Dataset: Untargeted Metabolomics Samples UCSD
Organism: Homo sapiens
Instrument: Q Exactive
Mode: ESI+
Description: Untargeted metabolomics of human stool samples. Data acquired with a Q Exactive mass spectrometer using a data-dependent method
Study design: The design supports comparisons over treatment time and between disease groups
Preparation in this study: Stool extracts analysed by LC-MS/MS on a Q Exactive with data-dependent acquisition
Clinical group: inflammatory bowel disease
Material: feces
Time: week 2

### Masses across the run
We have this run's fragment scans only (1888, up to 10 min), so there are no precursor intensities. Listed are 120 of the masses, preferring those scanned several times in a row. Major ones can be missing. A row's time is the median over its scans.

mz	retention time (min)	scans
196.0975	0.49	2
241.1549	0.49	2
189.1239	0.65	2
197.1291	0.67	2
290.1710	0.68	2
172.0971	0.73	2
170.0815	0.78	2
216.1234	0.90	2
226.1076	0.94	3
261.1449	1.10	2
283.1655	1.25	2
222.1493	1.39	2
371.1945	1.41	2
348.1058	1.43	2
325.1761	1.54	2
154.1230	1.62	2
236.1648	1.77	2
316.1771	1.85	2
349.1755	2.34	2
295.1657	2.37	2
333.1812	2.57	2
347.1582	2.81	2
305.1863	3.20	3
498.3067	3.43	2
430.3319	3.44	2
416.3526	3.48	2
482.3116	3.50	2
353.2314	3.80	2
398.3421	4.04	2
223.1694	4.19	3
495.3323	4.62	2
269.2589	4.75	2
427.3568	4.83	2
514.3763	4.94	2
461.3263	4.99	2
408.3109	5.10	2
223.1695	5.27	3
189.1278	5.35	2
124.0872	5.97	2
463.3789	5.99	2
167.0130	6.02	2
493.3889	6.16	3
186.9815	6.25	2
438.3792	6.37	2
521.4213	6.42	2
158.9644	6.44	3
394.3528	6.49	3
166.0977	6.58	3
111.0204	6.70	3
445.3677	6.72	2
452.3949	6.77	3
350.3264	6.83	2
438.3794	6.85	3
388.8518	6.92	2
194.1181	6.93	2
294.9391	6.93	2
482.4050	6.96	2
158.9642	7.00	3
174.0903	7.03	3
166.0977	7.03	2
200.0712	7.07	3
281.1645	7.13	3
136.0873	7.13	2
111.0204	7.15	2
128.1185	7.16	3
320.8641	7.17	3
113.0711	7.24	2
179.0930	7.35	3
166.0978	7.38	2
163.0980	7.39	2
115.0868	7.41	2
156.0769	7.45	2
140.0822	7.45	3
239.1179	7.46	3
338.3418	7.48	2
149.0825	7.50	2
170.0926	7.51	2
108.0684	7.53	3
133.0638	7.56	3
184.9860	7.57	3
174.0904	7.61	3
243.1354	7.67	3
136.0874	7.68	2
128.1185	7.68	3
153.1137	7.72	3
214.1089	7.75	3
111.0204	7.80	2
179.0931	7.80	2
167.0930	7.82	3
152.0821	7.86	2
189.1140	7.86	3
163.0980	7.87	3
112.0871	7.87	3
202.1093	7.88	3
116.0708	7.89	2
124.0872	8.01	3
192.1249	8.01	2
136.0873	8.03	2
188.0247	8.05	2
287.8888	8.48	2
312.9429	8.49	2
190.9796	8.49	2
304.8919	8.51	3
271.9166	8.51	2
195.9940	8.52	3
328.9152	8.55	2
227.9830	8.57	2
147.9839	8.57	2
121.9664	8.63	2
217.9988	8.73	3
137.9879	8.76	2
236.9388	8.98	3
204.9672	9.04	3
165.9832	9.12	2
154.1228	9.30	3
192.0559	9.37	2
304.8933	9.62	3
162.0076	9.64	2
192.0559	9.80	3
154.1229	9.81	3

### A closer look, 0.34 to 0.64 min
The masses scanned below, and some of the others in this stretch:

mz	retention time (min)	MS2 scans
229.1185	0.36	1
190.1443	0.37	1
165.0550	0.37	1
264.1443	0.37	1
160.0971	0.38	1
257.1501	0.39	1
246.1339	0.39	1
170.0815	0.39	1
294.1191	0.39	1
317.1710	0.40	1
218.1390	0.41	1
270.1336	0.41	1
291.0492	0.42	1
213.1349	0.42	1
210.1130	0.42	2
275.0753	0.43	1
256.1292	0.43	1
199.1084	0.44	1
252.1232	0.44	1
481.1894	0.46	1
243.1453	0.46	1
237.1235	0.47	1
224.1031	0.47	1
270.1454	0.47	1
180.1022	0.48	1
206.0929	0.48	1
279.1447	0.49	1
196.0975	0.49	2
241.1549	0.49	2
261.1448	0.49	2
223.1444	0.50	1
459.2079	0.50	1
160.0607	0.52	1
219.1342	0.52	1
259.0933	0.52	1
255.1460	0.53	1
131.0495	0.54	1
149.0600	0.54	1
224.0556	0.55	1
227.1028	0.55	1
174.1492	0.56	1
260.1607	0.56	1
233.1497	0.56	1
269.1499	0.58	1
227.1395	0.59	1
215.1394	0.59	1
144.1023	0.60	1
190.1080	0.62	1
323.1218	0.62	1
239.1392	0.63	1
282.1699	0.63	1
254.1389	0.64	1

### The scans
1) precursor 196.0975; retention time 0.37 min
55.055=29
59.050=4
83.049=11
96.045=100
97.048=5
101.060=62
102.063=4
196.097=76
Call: The ion is C10H14NO3+.
Peak assignments:
m/z 55.055 C4H7+
m/z 59.050 C3H7O+
m/z 83.049 C5H7O+
m/z 96.045 C5H6NO+
m/z 101.060 C5H9O2+ (C5H5NO lost)
m/z 196.097 C10H14NO3+ (precursor)
Ranked candidates for C10H13NO3 [M+H]+:
5-(4-oxo-1-pyridinyl)pentanoic acid, O=C(O)CCCCn1ccc(=O)cc1, p=14%
O=C([O-])CCCC[n+]1cccc(O)c1 (in silico), p=3%
none of these, p=83%

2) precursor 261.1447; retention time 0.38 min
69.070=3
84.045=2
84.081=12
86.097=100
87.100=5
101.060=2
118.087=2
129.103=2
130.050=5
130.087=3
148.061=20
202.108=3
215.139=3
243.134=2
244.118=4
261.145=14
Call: C11H20N2O5, seen as [M+H]+. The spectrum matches Leu-Glu, OC(=O)CCC(NC(=O)C(N)CC(C)C)C(=O)O (MSI level 2). No standard was run, so an isomer is possible.
Peak assignments:
m/z 69.070 C5H9+
m/z 84.045 C4H6NO+
m/z 84.081 C5H10N+
m/z 86.097 C5H12N+
m/z 118.087 C5H12NO2+
m/z 129.103 C6H13N2O+
m/z 130.050 C5H8NO3+
m/z 130.087 C6H12NO2+
m/z 148.061 C5H10NO4+
m/z 215.139 C10H19N2O3+ (CH2O2 lost)
m/z 243.134 C11H19N2O4+ (H2O lost)
m/z 261.145 C11H21N2O5+ (precursor)

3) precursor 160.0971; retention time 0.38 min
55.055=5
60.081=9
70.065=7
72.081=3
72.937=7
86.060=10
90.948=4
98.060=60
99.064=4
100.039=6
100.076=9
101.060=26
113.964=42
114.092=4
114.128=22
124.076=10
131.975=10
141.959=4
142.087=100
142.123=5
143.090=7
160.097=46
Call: C7H14NO3+; most likely C7H13NO3 as [M+H]+. No structure assigned.
Peak assignments:
m/z 55.055 C4H7+
m/z 60.081 C3H10N+
m/z 70.065 C4H8N+ (C3H6O3 lost)
m/z 86.060 C4H8NO+ (C3H6O2 lost)
m/z 98.060 C5H8NO+ (C2H6O2 lost)
m/z 100.039 C4H6NO2+ (C3H8O lost)
m/z 100.076 C5H10NO+ (C2H4O2 lost)
m/z 101.060 C5H9O2+ (C2H5NO lost)
m/z 114.092 C6H12NO+ (CH2O2 lost)
m/z 124.076 C7H10NO+ (2 H2O lost)
m/z 142.087 C7H12NO2+ (H2O lost)
m/z 160.097 C7H14NO3+ (precursor)
Ranked candidates for C7H13NO3 [M+H]+:
1-(2,3-dihydroxypropyl)pyrrolidin-2-one, O=C1CCCN1CC(O)CO (in silico), p=12%
none of these, p=88%

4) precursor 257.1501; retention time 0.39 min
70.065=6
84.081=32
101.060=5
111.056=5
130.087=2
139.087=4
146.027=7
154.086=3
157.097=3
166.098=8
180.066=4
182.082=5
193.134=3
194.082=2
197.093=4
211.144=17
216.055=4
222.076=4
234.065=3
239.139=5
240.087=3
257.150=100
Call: Best ion formula, uncertain: C12H21N2O4+.
Peak assignments:
m/z 70.065 C4H8N+
m/z 84.081 C5H10N+
m/z 101.060 C5H9O2+
m/z 111.056 C5H7N2O+
m/z 130.087 C6H12NO2+
m/z 139.087 C7H11N2O+
m/z 154.086 C8H12NO2+
m/z 157.097 C7H13N2O2+
m/z 180.066 C9H10NO3+
m/z 182.082 C9H12NO3+ (C3H9NO lost)
m/z 193.134 C11H17N2O+ (CH2O2 + H2O lost)
m/z 194.082 C10H12NO3+
m/z 197.093 C9H13N2O3+ (C3H8O lost)
m/z 211.144 C11H19N2O2+ (CH2O2 lost)
m/z 239.139 C12H19N2O3+ (H2O lost)
m/z 257.150 C12H21N2O4+ (precursor)

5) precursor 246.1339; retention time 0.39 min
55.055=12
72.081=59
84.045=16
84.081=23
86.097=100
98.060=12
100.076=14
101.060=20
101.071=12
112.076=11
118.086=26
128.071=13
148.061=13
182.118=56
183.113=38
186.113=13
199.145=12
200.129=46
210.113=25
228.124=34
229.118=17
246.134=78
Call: The ion is C11H20NO5+.
Peak assignments:
m/z 55.055 C4H7+
m/z 72.081 C4H10N+
m/z 84.045 C4H6NO+
m/z 84.081 C5H10N+
m/z 86.097 C5H12N+
m/z 98.060 C5H8NO+
m/z 100.076 C5H10NO+
m/z 101.060 C5H9O2+
m/z 112.076 C6H10NO+
m/z 118.086 C5H12NO2+
m/z 128.071 C6H10NO2+
m/z 148.061 C5H10NO4+ (C6H10O lost)
m/z 182.118 C10H16NO2+ (CH2O2 + H2O lost)
m/z 186.113 C9H16NO3+ (C2H4O2 lost)
m/z 200.129 C10H18NO3+ (CH2O2 lost)
m/z 210.113 C11H16NO3+ (2 H2O lost)
m/z 228.124 C11H18NO4+ (H2O lost)
m/z 246.134 C11H20NO5+ (precursor)

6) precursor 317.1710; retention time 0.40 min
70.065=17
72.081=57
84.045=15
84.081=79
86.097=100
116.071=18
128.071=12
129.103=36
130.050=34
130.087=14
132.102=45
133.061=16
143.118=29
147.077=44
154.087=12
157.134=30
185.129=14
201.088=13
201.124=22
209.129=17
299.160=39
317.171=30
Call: C14H25N2O6+; most likely C14H24N2O6 as [M+H]+. No structure assigned.
Peak assignments:
m/z 70.065 C4H8N+
m/z 72.081 C4H10N+
m/z 84.045 C4H6NO+
m/z 84.081 C5H10N+
m/z 86.097 C5H12N+
m/z 116.071 C5H10NO2+
m/z 128.071 C6H10NO2+
m/z 129.103 C6H13N2O+
m/z 130.050 C5H8NO3+
m/z 130.087 C6H12NO2+
m/z 132.102 C6H14NO2+
m/z 133.061 C4H9N2O3+
m/z 143.118 C7H15N2O+
m/z 147.077 C5H11N2O3+
m/z 154.087 C8H12NO2+
m/z 157.134 C8H17N2O+
m/z 185.129 C9H17N2O2+
m/z 201.088 C8H13N2O4+
m/z 201.124 C9H17N2O3+
m/z 209.129 C11H17N2O2+
m/z 299.160 C14H23N2O5+ (H2O lost)
m/z 317.171 C14H25N2O6+ (precursor)

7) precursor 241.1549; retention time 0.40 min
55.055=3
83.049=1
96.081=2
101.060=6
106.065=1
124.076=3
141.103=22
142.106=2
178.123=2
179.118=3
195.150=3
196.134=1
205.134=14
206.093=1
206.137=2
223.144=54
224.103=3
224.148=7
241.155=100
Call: The ion is C12H21N2O3+.
Peak assignments:
m/z 55.055 C4H7+
m/z 96.081 C6H10N+
m/z 101.060 C5H9O2+
m/z 124.076 C7H10NO+
m/z 141.103 C7H13N2O+
m/z 179.118 C10H15N2O+ (C2H6O2 lost)
m/z 195.150 C11H19N2O+ (CH2O2 lost)
m/z 205.134 C12H17N2O+ (2 H2O lost)
m/z 223.144 C12H19N2O2+ (H2O lost)
m/z 241.155 C12H21N2O3+ (precursor)
Ranked candidates for C12H20N2O3 [M+H]+:
O=C(O)CCCCN1CCCC2C(=O)NCC21, p=18%
none of these, p=82%

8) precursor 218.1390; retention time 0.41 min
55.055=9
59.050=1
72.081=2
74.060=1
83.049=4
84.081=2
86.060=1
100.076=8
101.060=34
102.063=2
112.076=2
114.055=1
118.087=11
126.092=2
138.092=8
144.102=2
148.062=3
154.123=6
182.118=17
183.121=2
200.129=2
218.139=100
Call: The ion is C10H20NO4+.
Peak assignments:
m/z 55.055 C4H7+
m/z 59.050 C3H7O+
m/z 72.081 C4H10N+
m/z 74.060 C3H8NO+
m/z 83.049 C5H7O+
m/z 84.081 C5H10N+
m/z 100.076 C5H10NO+
m/z 101.060 C5H9O2+
m/z 112.076 C6H10NO+
m/z 118.087 C5H12NO2+
m/z 126.092 C7H12NO+ (C3H8O3 lost)
m/z 138.092 C8H12NO+
m/z 144.102 C7H14NO2+ (C3H6O2 lost)
m/z 154.123 C9H16NO+ (CH2O2 + H2O lost)
m/z 182.118 C10H16NO2+ (2 H2O lost)
m/z 200.129 C10H18NO3+ (H2O lost)
m/z 218.139 C10H20NO4+ (precursor)

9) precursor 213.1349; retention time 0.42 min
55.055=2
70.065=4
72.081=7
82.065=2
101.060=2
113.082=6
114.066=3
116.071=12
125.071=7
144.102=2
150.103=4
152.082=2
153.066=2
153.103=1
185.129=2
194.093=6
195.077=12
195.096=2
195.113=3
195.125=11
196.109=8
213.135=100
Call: C9H17N4O2+; most likely C9H16N4O2 as [M+H]+. No structure assigned.
Peak assignments:
m/z 55.055 C4H7+
m/z 70.065 C4H8N+
m/z 72.081 C4H10N+
m/z 82.065 C5H8N+
m/z 101.060 C5H9O2+
m/z 113.082 C4H9N4+
m/z 114.066 C4H8N3O+ (C5H9NO lost)
m/z 116.071 C5H10NO2+ (C4H7N3 lost)
m/z 125.071 C6H9N2O+ (C3H8N2O lost)
m/z 144.102 C7H14NO2+ (C2H3N3 lost)
m/z 150.103 C8H12N3+ (CH5NO2 lost)
m/z 152.082 C7H10N3O+ (C2H7NO lost)
m/z 153.066 C7H9N2O2+ (C2H8N2 lost)
m/z 153.103 C8H13N2O+ (CH4N2O lost)
m/z 195.125 C9H15N4O+ (H2O lost)
m/z 196.109 C9H14N3O2+ (NH3 lost)
m/z 213.135 C9H17N4O2+ (precursor)

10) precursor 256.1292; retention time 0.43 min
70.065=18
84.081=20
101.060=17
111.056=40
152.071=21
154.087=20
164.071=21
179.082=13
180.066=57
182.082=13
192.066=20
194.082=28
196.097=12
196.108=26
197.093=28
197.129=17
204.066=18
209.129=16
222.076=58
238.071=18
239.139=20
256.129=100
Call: The ion is C11H18N3O4+.
Peak assignments:
m/z 70.065 C4H8N+
m/z 84.081 C5H10N+
m/z 101.060 C5H9O2+
m/z 111.056 C5H7N2O+
m/z 152.071 C8H10NO2+
m/z 154.087 C8H12NO2+
m/z 164.071 C9H10NO2+ (C2H8N2O2 lost)
m/z 179.082 C9H11N2O2+ (C2H7NO2 lost)
m/z 180.066 C9H10NO3+ (C2H8N2O lost)
m/z 182.082 C9H12NO3+ (C2H6N2O lost)
m/z 192.066 C10H10NO3+
m/z 194.082 C10H12NO3+ (CH6N2O lost)
m/z 196.097 C10H14NO3+ (CH4N2O lost)
m/z 196.108 C9H14N3O2+ (C2H4O2 lost)
m/z 197.093 C9H13N2O3+ (C2H5NO lost)
m/z 197.129 C10H17N2O2+ (CHNO2 lost)
m/z 256.129 C11H18N3O4+ (precursor)

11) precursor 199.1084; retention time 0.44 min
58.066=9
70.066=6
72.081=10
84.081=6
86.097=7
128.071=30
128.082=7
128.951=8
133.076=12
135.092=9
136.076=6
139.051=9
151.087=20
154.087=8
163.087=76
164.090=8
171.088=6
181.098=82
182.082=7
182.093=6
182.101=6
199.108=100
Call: C9H15N2O3+; most likely C9H14N2O3 as [M+H]+. No structure assigned.
Peak assignments:
m/z 58.066 C3H8N+
m/z 70.066 C4H8N+
m/z 72.081 C4H10N+
m/z 84.081 C5H10N+
m/z 86.097 C5H12N+
m/z 128.071 C6H10NO2+ (C3H5NO lost)
m/z 133.076 C8H9N2+
m/z 135.092 C8H11N2+ (CH2O2 + H2O lost)
m/z 136.076 C8H10NO+ (CH5NO2 lost)
m/z 139.051 C6H7N2O2+ (C3H8O lost)
m/z 151.087 C8H11N2O+ (CH4O2 lost)
m/z 154.087 C8H12NO2+ (CH3NO lost)
m/z 163.087 C9H11N2O+ (2 H2O lost)
m/z 181.098 C9H13N2O2+ (H2O lost)
m/z 182.082 C9H12NO3+ (NH3 lost)
m/z 199.108 C9H15N2O3+ (precursor)
Ranked candidates for C9H14N2O3 [M+H]+:
2-Methyl-3-(2',3',4'-trihydroxybutyl)pyrazine, Cc1nccnc1CC(O)C(O)CO, p=8%
4-(6-methylpyrazin-2-yl)butane-1,2,3-triol, Cc1cncc(CC(O)C(O)CO)n1, p=4%
none of these, p=88%

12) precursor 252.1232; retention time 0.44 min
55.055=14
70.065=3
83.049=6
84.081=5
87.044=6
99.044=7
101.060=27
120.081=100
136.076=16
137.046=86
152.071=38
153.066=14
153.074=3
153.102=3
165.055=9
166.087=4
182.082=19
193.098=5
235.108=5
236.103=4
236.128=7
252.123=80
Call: C13H18NO4+; most likely C13H17NO4 as [M+H]+. No structure assigned.
Peak assignments:
m/z 55.055 C4H7+
m/z 83.049 C5H7O+
m/z 84.081 C5H10N+
m/z 87.044 C4H7O2+
m/z 99.044 C5H7O2+
m/z 101.060 C5H9O2+
m/z 120.081 C8H10N+
m/z 136.076 C8H10NO+
m/z 152.071 C8H10NO2+
m/z 165.055 C9H9O3+ (C4H9NO lost)
m/z 182.082 C9H12NO3+ (C4H6O lost)
m/z 252.123 C13H18NO4+ (precursor)

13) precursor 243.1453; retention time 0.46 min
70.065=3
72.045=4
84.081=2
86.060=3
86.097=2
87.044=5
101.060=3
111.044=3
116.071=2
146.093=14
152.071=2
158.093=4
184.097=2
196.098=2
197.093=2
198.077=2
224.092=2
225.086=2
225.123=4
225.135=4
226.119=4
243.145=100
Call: C10H19N4O3+; most likely C10H18N4O3 as [M+H]+. No structure assigned.
Peak assignments:
m/z 70.065 C4H8N+
m/z 72.045 C3H6NO+
m/z 84.081 C5H10N+
m/z 86.060 C4H8NO+
m/z 86.097 C5H12N+
m/z 87.044 C4H7O2+
m/z 101.060 C5H9O2+
m/z 111.044 C6H7O2+
m/z 116.071 C5H10NO2+
m/z 146.093 C5H12N3O2+ (C5H7NO lost)
m/z 152.071 C8H10NO2+ (C2H9N3O lost)
m/z 158.093 C6H12N3O2+ (C4H7NO lost)
m/z 184.097 C9H14NO3+ (CH5N3 lost)
m/z 197.093 C9H13N2O3+ (CH6N2 lost)
m/z 225.135 C10H17N4O2+ (H2O lost)
m/z 226.119 C10H16N3O3+ (NH3 lost)
m/z 243.145 C10H19N4O3+ (precursor)

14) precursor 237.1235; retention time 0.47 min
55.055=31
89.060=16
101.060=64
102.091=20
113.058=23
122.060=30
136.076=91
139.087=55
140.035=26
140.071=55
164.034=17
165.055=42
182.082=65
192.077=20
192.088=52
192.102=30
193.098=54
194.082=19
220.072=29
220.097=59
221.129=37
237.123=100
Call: Best ion formula, uncertain: C12H17N2O3+.
Peak assignments:
m/z 55.055 C4H7+
m/z 101.060 C5H9O2+
m/z 102.091 C5H12NO+
m/z 122.060 C7H8NO+
m/z 136.076 C8H10NO+
m/z 139.087 C7H11N2O+ (C5H6O2 lost)
m/z 140.035 C6H6NO3+ (C6H11N lost)
m/z 140.071 C7H10NO2+ (C5H7NO lost)
m/z 164.034 C8H6NO3+ (C4H11N lost)
m/z 165.055 C9H9O3+ (C3H8N2 lost)
m/z 182.082 C9H12NO3+ (C3H5N lost)
m/z 192.102 C11H14NO2+ (CH3NO lost)
m/z 193.098 C10H13N2O2+ (C2H4O lost)
m/z 194.082 C10H12NO3+ (C2H5N lost)
m/z 220.097 C12H14NO3+ (NH3 lost)
m/z 237.123 C12H17N2O3+ (precursor)

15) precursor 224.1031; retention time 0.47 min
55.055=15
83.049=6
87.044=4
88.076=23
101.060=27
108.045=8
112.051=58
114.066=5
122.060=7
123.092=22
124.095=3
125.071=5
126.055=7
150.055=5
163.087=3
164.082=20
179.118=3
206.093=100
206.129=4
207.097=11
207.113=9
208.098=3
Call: C10H14N3O3+; most likely C10H13N3O3 as [M+H]+. No structure assigned.
Peak assignments:
m/z 55.055 C4H7+
m/z 83.049 C5H7O+
m/z 87.044 C4H7O2+
m/z 88.076 C4H10NO+
m/z 101.060 C5H9O2+
m/z 108.045 C6H6NO+
m/z 112.051 C4H6N3O+
m/z 114.066 C4H8N3O+
m/z 122.060 C7H8NO+
m/z 123.092 C7H11N2+
m/z 125.071 C6H9N2O+ (C4H5NO2 lost)
m/z 126.055 C6H8NO2+ (C4H6N2O lost)
m/z 150.055 C8H8NO2+ (C2H6N2O lost)
m/z 164.082 C8H10N3O+ (C2H4O2 lost)
m/z 206.093 C10H12N3O2+ (H2O lost)

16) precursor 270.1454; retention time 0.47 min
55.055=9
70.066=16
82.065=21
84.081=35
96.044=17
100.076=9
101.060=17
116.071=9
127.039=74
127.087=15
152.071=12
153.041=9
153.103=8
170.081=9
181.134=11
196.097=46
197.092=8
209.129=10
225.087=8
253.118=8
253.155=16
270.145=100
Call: Best ion formula, uncertain: C12H20N3O4+.
Peak assignments:
m/z 55.055 C4H7+
m/z 70.066 C4H8N+
m/z 82.065 C5H8N+
m/z 84.081 C5H10N+
m/z 96.044 C5H6NO+
m/z 100.076 C5H10NO+
m/z 101.060 C5H9O2+
m/z 116.071 C5H10NO2+
m/z 127.039 C6H7O3+
m/z 127.087 C6H11N2O+
m/z 152.071 C8H10NO2+
m/z 153.103 C8H13N2O+
m/z 170.081 C8H12NO3+
m/z 181.134 C10H17N2O+ (C2H3NO3 lost)
m/z 196.097 C10H14NO3+ (C2H6N2O lost)
m/z 197.092 C9H13N2O3+ (C3H7NO lost)
m/z 209.129 C11H17N2O2+ (CH3NO2 lost)
m/z 225.087 C10H13N2O4+ (C2H7N lost)
m/z 253.118 C12H17N2O4+ (NH3 lost)
m/z 270.145 C12H20N3O4+ (precursor)

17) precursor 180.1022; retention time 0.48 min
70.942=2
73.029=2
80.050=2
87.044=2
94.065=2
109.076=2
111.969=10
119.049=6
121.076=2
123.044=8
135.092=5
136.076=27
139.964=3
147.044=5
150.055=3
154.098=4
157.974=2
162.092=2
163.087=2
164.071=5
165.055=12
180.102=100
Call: The ion is C10H14NO2+.
Peak assignments:
m/z 73.029 C3H5O2+
m/z 80.050 C5H6N+
m/z 87.044 C4H7O2+ (C6H7N lost)
m/z 94.065 C6H8N+ (C4H6O2 lost)
m/z 119.049 C8H7O+ (C2H7NO lost)
m/z 123.044 C7H7O2+ (C3H7N lost)
m/z 136.076 C8H10NO+ (C2H4O lost)
m/z 150.055 C8H8NO2+ (C2H6 lost)
m/z 162.092 C10H12NO+ (H2O lost)
m/z 164.071 C9H10NO2+ (CH4 lost)
m/z 180.102 C10H14NO2+ (precursor)

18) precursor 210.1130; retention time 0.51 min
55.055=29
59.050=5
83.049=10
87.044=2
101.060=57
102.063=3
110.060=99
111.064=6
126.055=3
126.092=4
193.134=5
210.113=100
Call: The ion is C11H16NO3+.
Peak assignments:
m/z 55.055 C4H7+
m/z 59.050 C3H7O+
m/z 83.049 C5H7O+
m/z 101.060 C5H9O2+
m/z 110.060 C6H8NO+
m/z 126.092 C7H12NO+ (C4H4O2 lost)
m/z 210.113 C11H16NO3+ (precursor)
Ranked candidates for C11H15NO3 [M+H]+:
5-(4-methyl-2-oxo-1-pyridinyl)pentanoic acid, Cc1ccn(CCCCC(=O)O)c(=O)c1, p=6%
5-(3-methyl-2-oxo-1-pyridinyl)pentanoic acid, Cc1cccn(CCCCC(=O)O)c1=O, p=4%
none of these, p=90%

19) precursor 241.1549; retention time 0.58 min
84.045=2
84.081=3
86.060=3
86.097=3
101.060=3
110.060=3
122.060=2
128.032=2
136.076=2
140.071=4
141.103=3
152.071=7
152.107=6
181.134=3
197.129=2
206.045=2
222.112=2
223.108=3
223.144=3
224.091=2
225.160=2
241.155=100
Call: The ion is C12H21N2O3+.
Peak assignments:
m/z 84.045 C4H6NO+
m/z 84.081 C5H10N+
m/z 86.060 C4H8NO+
m/z 86.097 C5H12N+
m/z 101.060 C5H9O2+
m/z 110.060 C6H8NO+
m/z 122.060 C7H8NO+
m/z 136.076 C8H10NO+
m/z 140.071 C7H10NO2+
m/z 141.103 C7H13N2O+
m/z 152.071 C8H10NO2+ (C4H11NO lost)
m/z 152.107 C9H14NO+ (C3H7NO2 lost)
m/z 181.134 C10H17N2O+ (C2H4O2 lost)
m/z 197.129 C10H17N2O2+ (C2H4O lost)
m/z 223.144 C12H19N2O2+ (H2O lost)
m/z 241.155 C12H21N2O3+ (precursor)

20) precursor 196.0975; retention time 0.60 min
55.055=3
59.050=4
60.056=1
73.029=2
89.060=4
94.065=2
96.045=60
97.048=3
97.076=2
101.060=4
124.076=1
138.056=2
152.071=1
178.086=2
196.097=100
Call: The ion is C10H14NO3+.
Peak assignments:
m/z 55.055 C4H7+
m/z 59.050 C3H7O+
m/z 89.060 C4H9O2+
m/z 96.045 C5H6NO+
m/z 101.060 C5H9O2+ (C5H5NO lost)
m/z 196.097 C10H14NO3+ (precursor)

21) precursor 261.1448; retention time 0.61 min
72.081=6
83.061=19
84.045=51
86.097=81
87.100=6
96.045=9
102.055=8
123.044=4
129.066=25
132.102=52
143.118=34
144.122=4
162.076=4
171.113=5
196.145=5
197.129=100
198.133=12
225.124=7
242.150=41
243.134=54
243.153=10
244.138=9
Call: C11H21N2O5+; most likely C11H20N2O5 as [M+H]+. No structure assigned.
Peak assignments:
m/z 72.081 C4H10N+
m/z 83.061 C4H7N2+
m/z 84.045 C4H6NO+
m/z 86.097 C5H12N+
m/z 96.045 C5H6NO+
m/z 102.055 C4H8NO2+
m/z 123.044 C7H7O2+
m/z 129.066 C5H9N2O2+
m/z 132.102 C6H14NO2+
m/z 143.118 C7H15N2O+
m/z 162.076 C6H12NO4+ (C5H9NO lost)
m/z 171.113 C8H15N2O2+ (C3H6O3 lost)
m/z 197.129 C10H17N2O2+ (CH2O2 + H2O lost)
m/z 225.124 C11H17N2O3+ (2 H2O lost)
m/z 243.134 C11H19N2O4+ (H2O lost)
Ranked candidates for C11H20N2O5 [M+H]+:
glutamylisoleucine, CCC(C)C(NC(=O)C(N)CCC(=O)O)C(=O)O, p=43%
Glu-Leu, CC(C)CC(NC(=O)C(N)CCC(=O)O)C(=O)O, p=3%
gamma-Glu-Ile, CCC(C)C(NC(=O)CCC(N)C(=O)O)C(=O)O, p=3%
none of these, p=51%

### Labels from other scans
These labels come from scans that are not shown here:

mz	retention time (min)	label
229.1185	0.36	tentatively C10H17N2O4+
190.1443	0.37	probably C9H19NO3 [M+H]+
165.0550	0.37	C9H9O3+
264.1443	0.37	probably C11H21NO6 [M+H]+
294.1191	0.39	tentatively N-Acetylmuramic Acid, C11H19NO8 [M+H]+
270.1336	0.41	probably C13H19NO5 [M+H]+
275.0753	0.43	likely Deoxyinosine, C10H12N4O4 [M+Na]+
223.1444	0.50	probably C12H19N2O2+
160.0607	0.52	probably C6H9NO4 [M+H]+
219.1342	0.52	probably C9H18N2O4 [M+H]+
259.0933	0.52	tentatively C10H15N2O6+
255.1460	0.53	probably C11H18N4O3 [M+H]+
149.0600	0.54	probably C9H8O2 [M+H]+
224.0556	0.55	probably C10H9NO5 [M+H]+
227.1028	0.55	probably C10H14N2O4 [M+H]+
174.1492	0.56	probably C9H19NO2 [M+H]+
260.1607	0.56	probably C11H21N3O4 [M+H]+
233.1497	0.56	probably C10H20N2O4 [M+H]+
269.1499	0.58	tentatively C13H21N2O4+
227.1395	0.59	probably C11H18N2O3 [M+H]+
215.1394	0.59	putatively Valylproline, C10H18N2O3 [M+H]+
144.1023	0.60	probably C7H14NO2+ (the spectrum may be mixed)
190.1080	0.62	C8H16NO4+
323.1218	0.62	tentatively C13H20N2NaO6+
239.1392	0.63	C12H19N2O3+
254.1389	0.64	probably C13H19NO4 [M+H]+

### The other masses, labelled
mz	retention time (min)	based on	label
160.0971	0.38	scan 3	probably C7H13NO3 [M+H]+
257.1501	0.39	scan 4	tentatively C12H21N2O4+
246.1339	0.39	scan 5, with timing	probably [M+H-H2O]+ of the molecule that gives 264.1443 (C11H21NO6)
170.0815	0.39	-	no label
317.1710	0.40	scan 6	probably C14H24N2O6 [M+H]+
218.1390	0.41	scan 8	C10H20NO4+
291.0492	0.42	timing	probably [M+K]+ of the molecule that gives 275.0753 (likely Deoxyinosine)
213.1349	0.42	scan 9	probably C9H16N4O2 [M+H]+
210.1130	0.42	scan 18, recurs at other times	C11H16NO3+ (perhaps background, or a peak's tail)
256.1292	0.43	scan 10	C11H18N3O4+
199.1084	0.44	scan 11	probably C9H14N2O3 [M+H]+
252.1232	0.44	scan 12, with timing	probably [M+H-H2O]+ of the molecule that gives 270.1336 (C13H19NO5)
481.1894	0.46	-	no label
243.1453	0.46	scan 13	probably C10H18N4O3 [M+H]+
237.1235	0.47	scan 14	tentatively C12H17N2O3+
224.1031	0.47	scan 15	probably C10H13N3O3 [M+H]+
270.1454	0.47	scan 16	tentatively C12H20N3O4+
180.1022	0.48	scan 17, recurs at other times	C10H14NO2+ (perhaps background, or a peak's tail)
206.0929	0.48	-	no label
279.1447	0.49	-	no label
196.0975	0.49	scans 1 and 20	C10H14NO3+
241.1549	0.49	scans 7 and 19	C12H21N2O3+
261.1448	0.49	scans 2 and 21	putatively Leu-Glu or an isomer, C11H20N2O5 [M+H]+
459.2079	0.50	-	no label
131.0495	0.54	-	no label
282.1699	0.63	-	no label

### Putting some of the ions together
- At 0.37 min, 2 masses probably come from one molecule, C11H21NO6: 264.1443 [M+H]+ and 246.1339 [M+H-H2O]+.
- At 0.41 min, 2 masses probably come from one molecule, C13H19NO5: 270.1336 [M+H]+ and 252.1232 [M+H-H2O]+.
- At 0.43 min, 2 masses probably come from one molecule, likely Deoxyinosine (C10H12N4O4): 275.0753 [M+Na]+ and 291.0492 [M+K]+.